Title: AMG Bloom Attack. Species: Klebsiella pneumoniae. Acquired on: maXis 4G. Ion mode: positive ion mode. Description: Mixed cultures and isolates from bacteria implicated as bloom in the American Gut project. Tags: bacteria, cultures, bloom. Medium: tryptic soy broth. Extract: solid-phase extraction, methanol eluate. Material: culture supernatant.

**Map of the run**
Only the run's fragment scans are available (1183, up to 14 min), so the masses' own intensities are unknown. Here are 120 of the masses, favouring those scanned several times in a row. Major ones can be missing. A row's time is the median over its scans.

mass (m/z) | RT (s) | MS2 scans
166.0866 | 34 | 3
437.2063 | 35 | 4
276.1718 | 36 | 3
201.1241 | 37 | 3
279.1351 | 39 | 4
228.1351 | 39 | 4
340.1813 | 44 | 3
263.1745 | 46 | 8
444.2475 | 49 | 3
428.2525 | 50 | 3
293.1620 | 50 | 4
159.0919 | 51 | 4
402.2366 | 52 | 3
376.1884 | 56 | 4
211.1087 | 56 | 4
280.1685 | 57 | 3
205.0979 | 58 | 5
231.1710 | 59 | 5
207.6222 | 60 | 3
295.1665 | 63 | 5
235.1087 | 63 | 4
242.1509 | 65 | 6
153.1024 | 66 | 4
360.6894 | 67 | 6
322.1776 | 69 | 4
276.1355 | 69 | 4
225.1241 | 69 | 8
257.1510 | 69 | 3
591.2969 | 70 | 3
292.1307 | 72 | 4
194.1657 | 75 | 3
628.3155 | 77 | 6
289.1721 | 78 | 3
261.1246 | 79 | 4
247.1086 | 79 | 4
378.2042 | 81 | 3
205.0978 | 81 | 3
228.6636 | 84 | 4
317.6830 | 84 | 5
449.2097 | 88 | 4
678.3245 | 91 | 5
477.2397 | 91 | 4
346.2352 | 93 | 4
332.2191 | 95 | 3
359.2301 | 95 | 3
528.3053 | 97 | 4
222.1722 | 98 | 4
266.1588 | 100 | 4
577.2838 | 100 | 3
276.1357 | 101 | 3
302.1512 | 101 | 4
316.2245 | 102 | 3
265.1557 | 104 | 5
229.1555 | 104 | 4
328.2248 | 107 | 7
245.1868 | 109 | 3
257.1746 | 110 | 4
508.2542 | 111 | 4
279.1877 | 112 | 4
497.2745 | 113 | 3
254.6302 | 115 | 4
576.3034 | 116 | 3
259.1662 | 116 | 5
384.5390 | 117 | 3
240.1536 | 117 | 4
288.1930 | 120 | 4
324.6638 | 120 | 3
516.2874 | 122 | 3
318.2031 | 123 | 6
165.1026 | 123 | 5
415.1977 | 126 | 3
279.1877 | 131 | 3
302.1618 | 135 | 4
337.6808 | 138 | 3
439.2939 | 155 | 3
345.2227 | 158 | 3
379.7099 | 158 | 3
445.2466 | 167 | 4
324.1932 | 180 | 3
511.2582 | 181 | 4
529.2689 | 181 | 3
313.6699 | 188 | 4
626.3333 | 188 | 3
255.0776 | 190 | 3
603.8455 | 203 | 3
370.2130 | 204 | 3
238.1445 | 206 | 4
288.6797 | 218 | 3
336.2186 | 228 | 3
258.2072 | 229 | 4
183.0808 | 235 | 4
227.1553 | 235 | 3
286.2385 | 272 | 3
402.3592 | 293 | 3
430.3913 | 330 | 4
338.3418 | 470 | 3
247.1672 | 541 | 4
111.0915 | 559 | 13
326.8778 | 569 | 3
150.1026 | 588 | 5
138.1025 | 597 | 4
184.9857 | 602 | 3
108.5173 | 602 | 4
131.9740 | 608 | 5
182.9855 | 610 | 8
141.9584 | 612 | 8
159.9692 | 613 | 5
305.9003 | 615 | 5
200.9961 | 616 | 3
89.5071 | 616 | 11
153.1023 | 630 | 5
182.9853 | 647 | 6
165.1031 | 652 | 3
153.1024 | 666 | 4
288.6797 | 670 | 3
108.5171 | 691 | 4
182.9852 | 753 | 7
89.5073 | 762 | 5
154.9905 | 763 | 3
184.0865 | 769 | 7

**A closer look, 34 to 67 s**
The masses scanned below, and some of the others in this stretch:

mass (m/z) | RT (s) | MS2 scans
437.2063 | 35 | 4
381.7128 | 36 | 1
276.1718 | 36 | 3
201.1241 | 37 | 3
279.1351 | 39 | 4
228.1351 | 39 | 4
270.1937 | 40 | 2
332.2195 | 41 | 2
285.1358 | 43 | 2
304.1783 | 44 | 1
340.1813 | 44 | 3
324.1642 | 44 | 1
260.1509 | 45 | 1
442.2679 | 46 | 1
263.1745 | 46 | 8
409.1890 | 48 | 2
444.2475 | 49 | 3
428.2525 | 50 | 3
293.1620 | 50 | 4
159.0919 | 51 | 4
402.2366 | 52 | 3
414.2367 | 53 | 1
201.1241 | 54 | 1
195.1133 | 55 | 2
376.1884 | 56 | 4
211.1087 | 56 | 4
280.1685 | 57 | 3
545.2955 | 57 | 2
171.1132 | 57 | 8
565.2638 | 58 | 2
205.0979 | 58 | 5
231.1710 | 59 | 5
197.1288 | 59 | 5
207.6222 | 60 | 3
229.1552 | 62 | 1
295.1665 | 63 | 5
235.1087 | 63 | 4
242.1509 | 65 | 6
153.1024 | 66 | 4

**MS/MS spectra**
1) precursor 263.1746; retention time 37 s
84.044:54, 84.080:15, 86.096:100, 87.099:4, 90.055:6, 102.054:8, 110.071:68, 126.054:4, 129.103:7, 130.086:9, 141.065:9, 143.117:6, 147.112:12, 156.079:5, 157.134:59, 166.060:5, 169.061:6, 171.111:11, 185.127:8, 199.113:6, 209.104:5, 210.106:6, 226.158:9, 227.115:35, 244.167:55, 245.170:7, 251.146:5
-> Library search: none. Ranked ion formulas (unconfirmed): C15H23N2O2+, score 0.31. Fragments with one fitting formula: 102.054 C4H8NO2+, 90.055 C3H8NO2+, 86.096 C5H12N+, 84.080 C5H10N+.

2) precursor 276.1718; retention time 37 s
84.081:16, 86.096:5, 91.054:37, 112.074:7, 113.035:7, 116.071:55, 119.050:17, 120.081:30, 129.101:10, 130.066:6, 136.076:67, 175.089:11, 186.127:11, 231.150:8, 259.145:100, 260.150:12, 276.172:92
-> C15H22N3O2+; most likely C15H21N3O2 as [M+H]+. No structure assigned. Confidence 0.71.
Possible structures for C15H21N3O2 [M+H]+ (probability):
- 3-(4-aminobutyl)-6-benzylpiperazine-2,5-dione, NCCCCC1NC(=O)C(Cc2ccccc2)NC1=O, p=0.22
- CC(C)C1(C)N=C(C(N)Cc2ccc(O)cc2)NC1=O, p=0.06
- something else, p=0.72
Annotated peaks:
- 84.081: C5H10N+ (loss of C10H12N2O2)
- 86.096: C5H12N+ (loss of C10H10N2O2)
- 91.054: C7H7+ (loss of C8H15N3O2)
- 112.074: C6H10NO+ (loss of C9H12N2O)
- 113.035: C4H5N2O2+ (loss of C11H17N)
- 116.071: C5H10NO2+ (loss of C10H12N2)
- 119.050: C8H7O+ (loss of C7H15N3O)
- 120.081: C8H10N+ (loss of C7H12N2O2)
- 129.101: C6H13N2O+ (loss of C9H9NO)
- 130.066: C9H8N+ (loss of C6H14N2O2)
- 136.076: C8H10NO+ (loss of C7H12N2O)
- 186.127: C13H16N+ (loss of C2H6N2O2)
- 231.150: C14H19N2O+ (loss of CH3NO)
- 259.145: C15H19N2O2+ (loss of NH3)
- 276.172: C15H22N3O2+ precursor

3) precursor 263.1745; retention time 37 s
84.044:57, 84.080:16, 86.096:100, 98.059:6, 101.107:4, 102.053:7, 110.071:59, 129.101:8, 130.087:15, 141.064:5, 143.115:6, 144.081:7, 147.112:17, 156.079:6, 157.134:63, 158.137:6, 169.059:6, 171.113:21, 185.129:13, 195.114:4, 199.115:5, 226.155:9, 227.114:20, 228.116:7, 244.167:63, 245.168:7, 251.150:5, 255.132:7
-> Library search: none. No confident formula. Mass differences fit C6H6 to 185.129. Fragments with one fitting formula: 102.053 C4H8NO2+, 86.096 C5H12N+, 84.080 C5H10N+.

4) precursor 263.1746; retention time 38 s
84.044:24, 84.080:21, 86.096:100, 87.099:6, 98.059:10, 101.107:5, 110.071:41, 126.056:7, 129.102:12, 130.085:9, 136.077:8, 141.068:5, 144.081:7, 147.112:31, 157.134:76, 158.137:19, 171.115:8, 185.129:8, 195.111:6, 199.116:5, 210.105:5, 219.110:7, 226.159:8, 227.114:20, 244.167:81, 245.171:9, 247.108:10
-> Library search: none. No confident formula. Fragments with one fitting formula: 144.081 C10H10N+, 126.056 C6H8NO2+, 86.096 C5H12N+, 84.080 C5H10N+.

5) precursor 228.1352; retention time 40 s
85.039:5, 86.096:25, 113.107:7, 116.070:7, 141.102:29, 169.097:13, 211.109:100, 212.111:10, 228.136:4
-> C10H18N3O3+; most likely C10H17N3O3 as [M+H]+. No structure assigned. Confidence 0.88.
Possible structures for C10H17N3O3 [M+H]+ (probability):
- Cordycedipeptide A, CCC(C)C1NC(=O)C(CC(N)=O)NC1=O, p=0.39
- CC(C)CC1NC(=O)C(CC(N)=O)NC1=O, p=0.20
- something else, p=0.41
Annotated peaks:
- 85.039: C3H5N2O+ (loss of C7H13NO2)
- 86.096: C5H12N+ (loss of C5H6N2O3)
- 113.107: C6H13N2+ (loss of C4H5NO3)
- 116.070: C5H10NO2+ (loss of C5H8N2O)
- 141.102: C7H13N2O+ (loss of C3H5NO2)
- 169.097: C8H13N2O2+ (loss of C2H5NO)
- 211.109: C10H15N2O3+ (loss of NH3)
- 228.136: C10H18N3O3+ precursor

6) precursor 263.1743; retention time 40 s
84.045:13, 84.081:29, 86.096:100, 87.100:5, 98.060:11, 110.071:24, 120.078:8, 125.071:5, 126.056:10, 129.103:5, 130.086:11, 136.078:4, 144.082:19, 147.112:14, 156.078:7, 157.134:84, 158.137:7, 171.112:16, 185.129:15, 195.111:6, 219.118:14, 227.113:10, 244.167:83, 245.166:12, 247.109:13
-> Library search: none. No confident formula. Fragments with one fitting formula: 126.056 C6H8NO2+, 86.096 C5H12N+, 84.081 C5H10N+, 84.045 C4H6NO+.

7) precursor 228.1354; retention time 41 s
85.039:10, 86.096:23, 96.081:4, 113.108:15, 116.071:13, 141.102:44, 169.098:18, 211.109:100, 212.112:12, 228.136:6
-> C10H18N3O3+; most likely C10H17N3O3 as [M+H]+. No structure assigned. Confidence 0.89.
Possible structures for C10H17N3O3 [M+H]+ (probability):
- Cordycedipeptide A, CCC(C)C1NC(=O)C(CC(N)=O)NC1=O, p=0.39
- CC(C)CC1NC(=O)C(CC(N)=O)NC1=O, p=0.20
- something else, p=0.41
Annotated peaks:
- 85.039: C3H5N2O+ (loss of C7H13NO2)
- 86.096: C5H12N+ (loss of C5H6N2O3)
- 96.081: C6H10N+ (loss of C4H8N2O3)
- 113.108: C6H13N2+ (loss of C4H5NO3)
- 116.071: C5H10NO2+ (loss of C5H8N2O)
- 141.102: C7H13N2O+ (loss of C3H5NO2)
- 169.098: C8H13N2O2+ (loss of C2H5NO)
- 211.109: C10H15N2O3+ (loss of NH3)
- 228.136: C10H18N3O3+ precursor

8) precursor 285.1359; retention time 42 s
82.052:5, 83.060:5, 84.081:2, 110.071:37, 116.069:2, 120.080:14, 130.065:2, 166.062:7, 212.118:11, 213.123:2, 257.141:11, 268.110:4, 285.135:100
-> [M+H]+ of C15H16N4O2; probably CYCLO(-HIS-PHE), O=C1NC(Cc2cnc[nH]2)C(=O)NC1Cc1ccccc1 or a near isomer. Confidence 0.70.
Annotated peaks:
- 83.060: C4H7N2+
- 84.081: C5H10N+
- 110.071: C5H8N3+ (loss of C10H9NO2)
- 116.069: C5H10NO2+ (loss of C10H7N3)
- 120.080: C8H10N+ (loss of C7H7N3O2)
- 130.065: C9H8N+ (loss of C6H9N3O2)
- 166.062: C7H8N3O2+ (loss of C8H9N)
- 212.118: C13H14N3+ (loss of C2H3NO2)
- 257.141: C14H17N4O+ (loss of CO)
- 268.110: C15H14N3O2+ (loss of NH3)
- 285.135: C15H17N4O2+ precursor

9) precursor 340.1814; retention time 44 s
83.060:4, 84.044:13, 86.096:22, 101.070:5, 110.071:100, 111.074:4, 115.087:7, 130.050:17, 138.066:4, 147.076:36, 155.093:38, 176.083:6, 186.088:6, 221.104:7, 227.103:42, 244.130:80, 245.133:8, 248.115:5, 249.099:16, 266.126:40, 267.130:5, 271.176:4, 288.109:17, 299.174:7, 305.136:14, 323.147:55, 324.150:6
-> Best ion formula, uncertain: C14H27N3NaO5+. Another ion of the same compound would help confirm this. Confidence 0.65.
Annotated peaks:
- 83.060: C4H7N2+
- 84.044: C4H6NO+
- 86.096: C5H12N+
- 101.070: C4H9N2O+
- 110.071: C5H8N3+
- 115.087: C5H11N2O+
- 130.050: C5H8NO3+
- 138.066: C6H8N3O+
- 147.076: C5H11N2O3+ (loss of C9H16NNaO2)

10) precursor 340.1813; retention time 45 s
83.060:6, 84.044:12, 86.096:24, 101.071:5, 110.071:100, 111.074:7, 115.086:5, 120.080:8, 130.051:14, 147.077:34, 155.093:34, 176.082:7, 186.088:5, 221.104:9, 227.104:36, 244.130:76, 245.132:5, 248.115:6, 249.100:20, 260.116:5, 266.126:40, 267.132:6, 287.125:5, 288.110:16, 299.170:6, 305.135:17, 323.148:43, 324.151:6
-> C14H27N3NaO5+; most likely C14H27N3O5 as [M+Na]+. No structure assigned. Another ion of the same compound would help confirm this. Confidence 0.72.
Annotated peaks:
- 83.060: C4H7N2+
- 84.044: C4H6NO+
- 86.096: C5H12N+
- 101.071: C4H9N2O+
- 110.071: C5H8N3+
- 115.086: C5H11N2O+
- 120.080: C8H10N+
- 130.051: C5H8NO3+
- 176.082: C9H10N3O+

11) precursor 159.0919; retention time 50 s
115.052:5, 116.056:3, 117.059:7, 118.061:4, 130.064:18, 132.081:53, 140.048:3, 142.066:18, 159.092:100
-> C10H11N2+; most likely C10H10N2 as [M+H]+. No structure assigned. Confidence 0.79.
Possible structures for C10H10N2 [M+H]+ (probability):
- 1,2,3,4-tetrahydropyrrolo[2,3-b]indole, c1ccc2c3c([nH]c2c1)NCC3, p=0.15
- something else, p=0.85
Annotated peaks:
- 130.064: C9H8N+ (loss of CH3N)
- 132.081: C9H10N+ (loss of HCN)
- 142.066: C10H8N+ (loss of NH3)
- 159.092: C10H11N2+ precursor

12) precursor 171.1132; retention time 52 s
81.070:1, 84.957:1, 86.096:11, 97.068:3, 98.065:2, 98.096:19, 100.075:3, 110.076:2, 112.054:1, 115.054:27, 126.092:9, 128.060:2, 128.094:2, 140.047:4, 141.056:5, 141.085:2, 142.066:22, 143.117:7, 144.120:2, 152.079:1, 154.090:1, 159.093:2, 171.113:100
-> C8H15N2O2+; most likely C8H14N2O2 as [M+H]+. No structure assigned.

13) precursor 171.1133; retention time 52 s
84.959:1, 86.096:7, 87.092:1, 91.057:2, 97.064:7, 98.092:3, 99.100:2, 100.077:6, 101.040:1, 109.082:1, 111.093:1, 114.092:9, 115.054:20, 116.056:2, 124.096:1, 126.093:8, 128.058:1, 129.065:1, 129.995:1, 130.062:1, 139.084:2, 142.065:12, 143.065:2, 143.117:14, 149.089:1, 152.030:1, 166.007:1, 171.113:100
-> C8H15N2O2+; most likely C8H14N2O2 as [M+H]+. No structure assigned. A better scan would help confirm this. Confidence 0.91.
Possible structures for C8H14N2O2 [M+H]+ (probability):
- 3-(2-methylpropyl)piperazine-2,5-dione, CC(C)CC1NC(=O)CNC1=O, p=0.24
- CCC(C)C1NC(=O)CNC1=O, p=0.09
- 2-methyl-5-propan-2-yl-2,5-dihydropyrazine-3,6-diol, CC1N=C(O)C(C(C)C)N=C1O, p=0.06
- something else, p=0.61
Annotated peaks:
- 86.096: C5H12N+ (loss of C3H3NO2)
- 87.092: C4H11N2+ (loss of C4H4O2)
- 97.064: C6H9O+ (loss of C2H6N2O)
- 100.077: C5H10NO+ (loss of C3H5NO)
- 111.093: C6H11N2+ (loss of C2H4O2)
- 114.092: C6H12NO+ (loss of C2H3NO)
- 126.093: C7H12NO+ (loss of CH3NO)
- 129.065: C5H9N2O2+ (loss of C3H6)
- 143.117: C7H15N2O+ (loss of CO)
- 171.113: C8H15N2O2+ precursor

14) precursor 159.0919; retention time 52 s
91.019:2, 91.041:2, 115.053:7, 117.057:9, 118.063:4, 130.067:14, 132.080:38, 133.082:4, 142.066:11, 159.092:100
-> C10H11N2+; most likely C10H10N2 as [M+H]+. No structure assigned. A better scan would help confirm this. Confidence 0.88.
Possible structures for C10H10N2 [M+H]+ (probability):
- 1,2,3,4-tetrahydropyrrolo[2,3-b]indole, c1ccc2c3c([nH]c2c1)NCC3, p=0.35
- 3-(aziridin-2-yl)-1H-indole, c1ccc2c(C3CN3)c[nH]c2c1, p=0.09
- 2-(1H-indol-3-yl)ethanimine, N=CCc1c[nH]c2ccccc12, p=0.06
- something else, p=0.50
Annotated peaks:
- 115.053: C9H7+ (loss of CH4N2)
- 118.063: C8H8N+ (loss of C2H3N)
- 132.080: C9H10N+ (loss of HCN)
- 142.066: C10H8N+ (loss of NH3)
- 159.092: C10H11N2+ precursor

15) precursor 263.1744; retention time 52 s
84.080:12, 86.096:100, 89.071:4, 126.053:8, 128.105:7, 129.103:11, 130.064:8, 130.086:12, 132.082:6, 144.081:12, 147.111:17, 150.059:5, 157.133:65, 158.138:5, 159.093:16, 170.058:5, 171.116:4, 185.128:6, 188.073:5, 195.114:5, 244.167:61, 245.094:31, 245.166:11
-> Best ion formula, uncertain: C15H23N2O2+. A better scan would help confirm this. Confidence 0.69.
Annotated peaks:
- 84.080: C5H10N+ (loss of C10H13NO2)
- 86.096: C5H12N+ (loss of C10H11NO2)
- 89.071: C3H9N2O+ (loss of C12H14O)
- 129.103: C6H13N2O+ (loss of C9H10O)
- 130.064: C9H8N+ (loss of C6H15NO2)
- 130.086: C6H12NO2+ (loss of C9H11N)
- 132.082: C9H10N+ (loss of C6H13NO2)
- 144.081: C10H10N+ (loss of C5H13NO2)
- 147.111: C6H15N2O2+ (loss of C9H8)
- 157.133: C8H17N2O+ (loss of C7H6O)
- 159.093: C10H11N2+ (loss of C5H12O2)
- 171.116: C13H15+ (loss of C2H8N2O2)
- 185.128: C9H17N2O2+ (loss of C6H6)
- 195.114: C10H15N2O2+ (loss of C5H8)
- 245.166: C15H21N2O+ (loss of H2O)

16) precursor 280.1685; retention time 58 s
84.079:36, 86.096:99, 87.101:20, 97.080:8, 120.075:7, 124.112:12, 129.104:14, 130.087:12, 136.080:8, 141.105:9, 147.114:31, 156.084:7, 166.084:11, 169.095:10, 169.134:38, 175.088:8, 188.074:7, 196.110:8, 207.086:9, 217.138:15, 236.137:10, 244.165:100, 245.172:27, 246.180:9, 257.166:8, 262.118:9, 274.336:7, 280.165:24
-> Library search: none. Ranked ion formulas (unconfirmed): C11H26N3O3S+, score 0.08. Fragments with one fitting formula: 124.112 C8H14N+, 86.096 C5H12N+.

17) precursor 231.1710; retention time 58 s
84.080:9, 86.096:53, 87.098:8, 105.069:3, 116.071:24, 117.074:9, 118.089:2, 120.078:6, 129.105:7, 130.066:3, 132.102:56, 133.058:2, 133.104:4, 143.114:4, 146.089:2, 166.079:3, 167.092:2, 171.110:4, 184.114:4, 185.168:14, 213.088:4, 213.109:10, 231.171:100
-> C11H23N2O3+; most likely C11H22N2O3 as [M+H]+. No structure assigned. A better scan would help confirm this. Confidence 0.78.
Annotated peaks:
- 84.080: C5H10N+ (loss of C6H13NO3)
- 86.096: C5H12N+ (loss of C6H11NO3)
- 105.069: C8H9+
- 116.071: C5H10NO2+ (loss of C6H13NO)
- 132.102: C6H14NO2+ (loss of C5H9NO)
- 231.171: C11H23N2O3+ precursor

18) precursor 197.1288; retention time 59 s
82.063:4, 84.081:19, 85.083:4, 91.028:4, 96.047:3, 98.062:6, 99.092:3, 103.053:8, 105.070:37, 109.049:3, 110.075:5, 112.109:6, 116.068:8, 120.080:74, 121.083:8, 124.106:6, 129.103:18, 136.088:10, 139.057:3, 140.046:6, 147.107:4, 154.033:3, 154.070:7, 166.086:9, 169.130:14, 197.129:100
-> Best ion formula, uncertain: C10H17N2O2+. Confidence 0.77.
Annotated peaks:
- 84.081: C5H10N+ (loss of C5H7NO2)
- 91.028: C5H3N2+
- 98.062: C5H8NO+ (loss of C5H9NO)
- 99.092: C5H11N2+ (loss of C5H6O2)
- 103.053: C8H7+
- 105.070: C8H9+ (loss of C2H8N2O2)
- 120.080: C8H10N+ (loss of C2H7NO2)
- 129.103: C6H13N2O+ (loss of C4H4O)
- 166.086: C9H12NO2+ (loss of CH5N)
- 197.129: C10H17N2O2+ precursor

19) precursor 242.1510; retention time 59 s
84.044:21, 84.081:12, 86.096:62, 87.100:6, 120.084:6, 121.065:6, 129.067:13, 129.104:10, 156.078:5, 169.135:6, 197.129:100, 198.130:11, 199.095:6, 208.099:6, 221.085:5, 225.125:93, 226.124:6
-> [M+H]+ of C11H19N3O3; a weak lead is CC(C)CC1NC(=O)C(CCC(N)=O)NC1=O or something close to it. Confidence 0.61.
Annotated peaks:
- 84.044: C4H6NO+ (loss of C7H14N2O2)
- 84.081: C5H10N+ (loss of C6H10N2O3)
- 86.096: C5H12N+ (loss of C6H8N2O3)
- 121.065: C8H9O+ (loss of C3H11N3O2)
- 129.067: C5H9N2O2+ (loss of C6H11NO)
- 156.078: C6H10N3O2+ (loss of C5H10O)
- 169.135: C9H17N2O+ (loss of C2H3NO2)
- 197.129: C10H17N2O2+ (loss of CH3NO)
- 225.125: C11H17N2O3+ (loss of NH3)

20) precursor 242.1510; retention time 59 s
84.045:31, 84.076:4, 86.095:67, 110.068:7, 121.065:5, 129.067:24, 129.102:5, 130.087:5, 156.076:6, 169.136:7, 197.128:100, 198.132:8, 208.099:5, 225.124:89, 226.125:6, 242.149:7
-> [M+H]+ of C11H19N3O3; a weak lead is CC(C)CC1NC(=O)C(CCC(N)=O)NC1=O or something close to it. Confidence 0.61.
Annotated peaks:
- 84.045: C4H6NO+ (loss of C7H14N2O2)
- 86.095: C5H12N+ (loss of C6H8N2O3)
- 121.065: C8H9O+ (loss of C3H11N3O2)
- 129.067: C5H9N2O2+ (loss of C6H11NO)
- 129.102: C6H13N2O+ (loss of C5H7NO2)
- 130.087: C6H12NO2+ (loss of C5H8N2O)
- 156.076: C6H10N3O2+ (loss of C5H10O)
- 197.128: C10H17N2O2+ (loss of CH3NO)
- 225.124: C11H17N2O3+ (loss of NH3)
- 242.149: C11H20N3O3+ precursor

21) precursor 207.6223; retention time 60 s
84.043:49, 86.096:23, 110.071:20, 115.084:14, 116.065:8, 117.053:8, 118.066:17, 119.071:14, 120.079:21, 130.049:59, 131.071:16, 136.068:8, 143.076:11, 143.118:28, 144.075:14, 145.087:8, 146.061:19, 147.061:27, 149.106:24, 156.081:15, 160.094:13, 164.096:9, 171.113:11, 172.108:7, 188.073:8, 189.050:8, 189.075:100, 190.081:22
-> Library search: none. No confident formula.

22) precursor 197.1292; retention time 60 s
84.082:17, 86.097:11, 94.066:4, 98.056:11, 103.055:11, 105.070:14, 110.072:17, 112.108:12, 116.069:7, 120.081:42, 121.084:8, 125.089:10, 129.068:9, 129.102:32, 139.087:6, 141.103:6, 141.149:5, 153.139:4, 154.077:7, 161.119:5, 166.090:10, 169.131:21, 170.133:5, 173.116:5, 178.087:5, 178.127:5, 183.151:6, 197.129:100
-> C10H17N2O2+; most likely C10H16N2O2 as [M+H]+. No structure assigned. A better scan would help confirm this. Confidence 0.75.
Annotated peaks:
- 84.082: C5H10N+ (loss of C5H7NO2)
- 86.097: C5H12N+ (loss of C5H5NO2)
- 94.066: C6H8N+ (loss of C4H9NO2)
- 103.055: C8H7+
- 105.070: C8H9+ (loss of C2H8N2O2)
- 116.069: C5H10NO2+ (loss of C5H7N)
- 120.081: C8H10N+ (loss of C2H7NO2)
- 129.102: C6H13N2O+ (loss of C4H4O)
- 139.087: C7H11N2O+ (loss of C3H6O)
- 141.103: C7H13N2O+ (loss of C3H4O)
- 153.139: C9H17N2+ (loss of CO2)
- 197.129: C10H17N2O2+ precursor

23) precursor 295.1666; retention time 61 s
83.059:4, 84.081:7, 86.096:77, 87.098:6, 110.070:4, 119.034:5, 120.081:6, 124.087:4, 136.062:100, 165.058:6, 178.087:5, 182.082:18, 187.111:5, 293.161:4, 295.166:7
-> [M+H]+ of C15H22N2O4; probably H-Leu-Tyr-OH, CC(C)CC(N)C(=O)NC(Cc1ccc(O)cc1)C(=O)O or a near isomer. Confidence 0.77. Class: Carboxylic acids and derivatives.
Possible structures for C15H22N2O4 [M+H]+ (probability):
- H-Leu-Tyr-OH, CC(C)CC(N)C(=O)NC(Cc1ccc(O)cc1)C(=O)O, p=0.25
- Ile-Tyr, CCC(C)C(N)C(=O)NC(Cc1ccc(O)cc1)C(=O)O, p=0.13
- something else, p=0.62
Annotated peaks:
- 83.059: C4H7N2+
- 84.081: C5H10N+
- 86.096: C5H12N+
- 119.034: C4H7O4+ (loss of C11H16N2)
- 120.081: C8H10N+ (loss of C7H13NO4)
- 178.087: C10H12NO2+ (loss of C5H11NO2)
- 182.082: C9H12NO3+ (loss of C6H11NO)
- 187.111: C13H15O+ (loss of C2H8N2O3)

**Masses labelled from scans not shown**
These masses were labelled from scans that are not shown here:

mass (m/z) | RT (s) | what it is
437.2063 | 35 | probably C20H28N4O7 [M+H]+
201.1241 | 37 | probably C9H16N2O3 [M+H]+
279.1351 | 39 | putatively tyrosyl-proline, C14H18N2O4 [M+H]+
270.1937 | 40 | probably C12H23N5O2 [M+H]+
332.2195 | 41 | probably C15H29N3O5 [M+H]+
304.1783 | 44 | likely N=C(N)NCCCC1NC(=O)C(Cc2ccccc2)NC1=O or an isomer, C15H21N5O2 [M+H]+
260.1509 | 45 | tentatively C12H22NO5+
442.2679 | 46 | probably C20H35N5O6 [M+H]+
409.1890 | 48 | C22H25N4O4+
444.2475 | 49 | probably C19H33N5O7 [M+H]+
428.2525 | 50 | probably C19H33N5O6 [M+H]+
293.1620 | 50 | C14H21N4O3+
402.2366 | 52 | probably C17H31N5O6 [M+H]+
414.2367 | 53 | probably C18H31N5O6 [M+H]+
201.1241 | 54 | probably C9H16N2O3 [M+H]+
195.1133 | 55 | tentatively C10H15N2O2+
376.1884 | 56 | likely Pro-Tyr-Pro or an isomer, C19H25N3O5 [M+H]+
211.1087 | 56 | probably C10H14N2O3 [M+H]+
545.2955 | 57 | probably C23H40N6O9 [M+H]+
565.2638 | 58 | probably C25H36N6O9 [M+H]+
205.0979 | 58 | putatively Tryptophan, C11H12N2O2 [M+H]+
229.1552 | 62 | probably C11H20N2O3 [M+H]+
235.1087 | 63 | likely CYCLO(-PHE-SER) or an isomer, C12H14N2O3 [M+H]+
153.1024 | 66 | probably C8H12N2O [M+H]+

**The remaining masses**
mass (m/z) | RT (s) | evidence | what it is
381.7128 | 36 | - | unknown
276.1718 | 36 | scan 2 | probably C15H21N3O2 [M+H]+
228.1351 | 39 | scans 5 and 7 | probably C10H17N3O3 [M+H]+
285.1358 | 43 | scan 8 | likely CYCLO(-HIS-PHE) or an isomer, C15H16N4O2 [M+H]+
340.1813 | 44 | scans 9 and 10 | probably C14H27N3O5 [M+Na]+
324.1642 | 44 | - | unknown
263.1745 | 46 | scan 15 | tentatively C15H23N2O2+
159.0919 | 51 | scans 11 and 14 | probably C10H10N2 [M+H]+
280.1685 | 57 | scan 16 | unknown
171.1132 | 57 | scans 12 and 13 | probably C8H14N2O2 [M+H]+
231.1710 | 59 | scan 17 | probably C11H22N2O3 [M+H]+
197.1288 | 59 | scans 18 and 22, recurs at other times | probably C10H16N2O2 [M+H]+ (perhaps background, or a peak's tail)
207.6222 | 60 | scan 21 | unknown
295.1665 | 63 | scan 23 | likely H-Leu-Tyr-OH or an isomer, C15H22N2O4 [M+H]+
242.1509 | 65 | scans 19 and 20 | tentatively CC(C)CC1NC(=O)C(CCC(N)=O)NC1=O or an isomer, C11H19N3O3 [M+H]+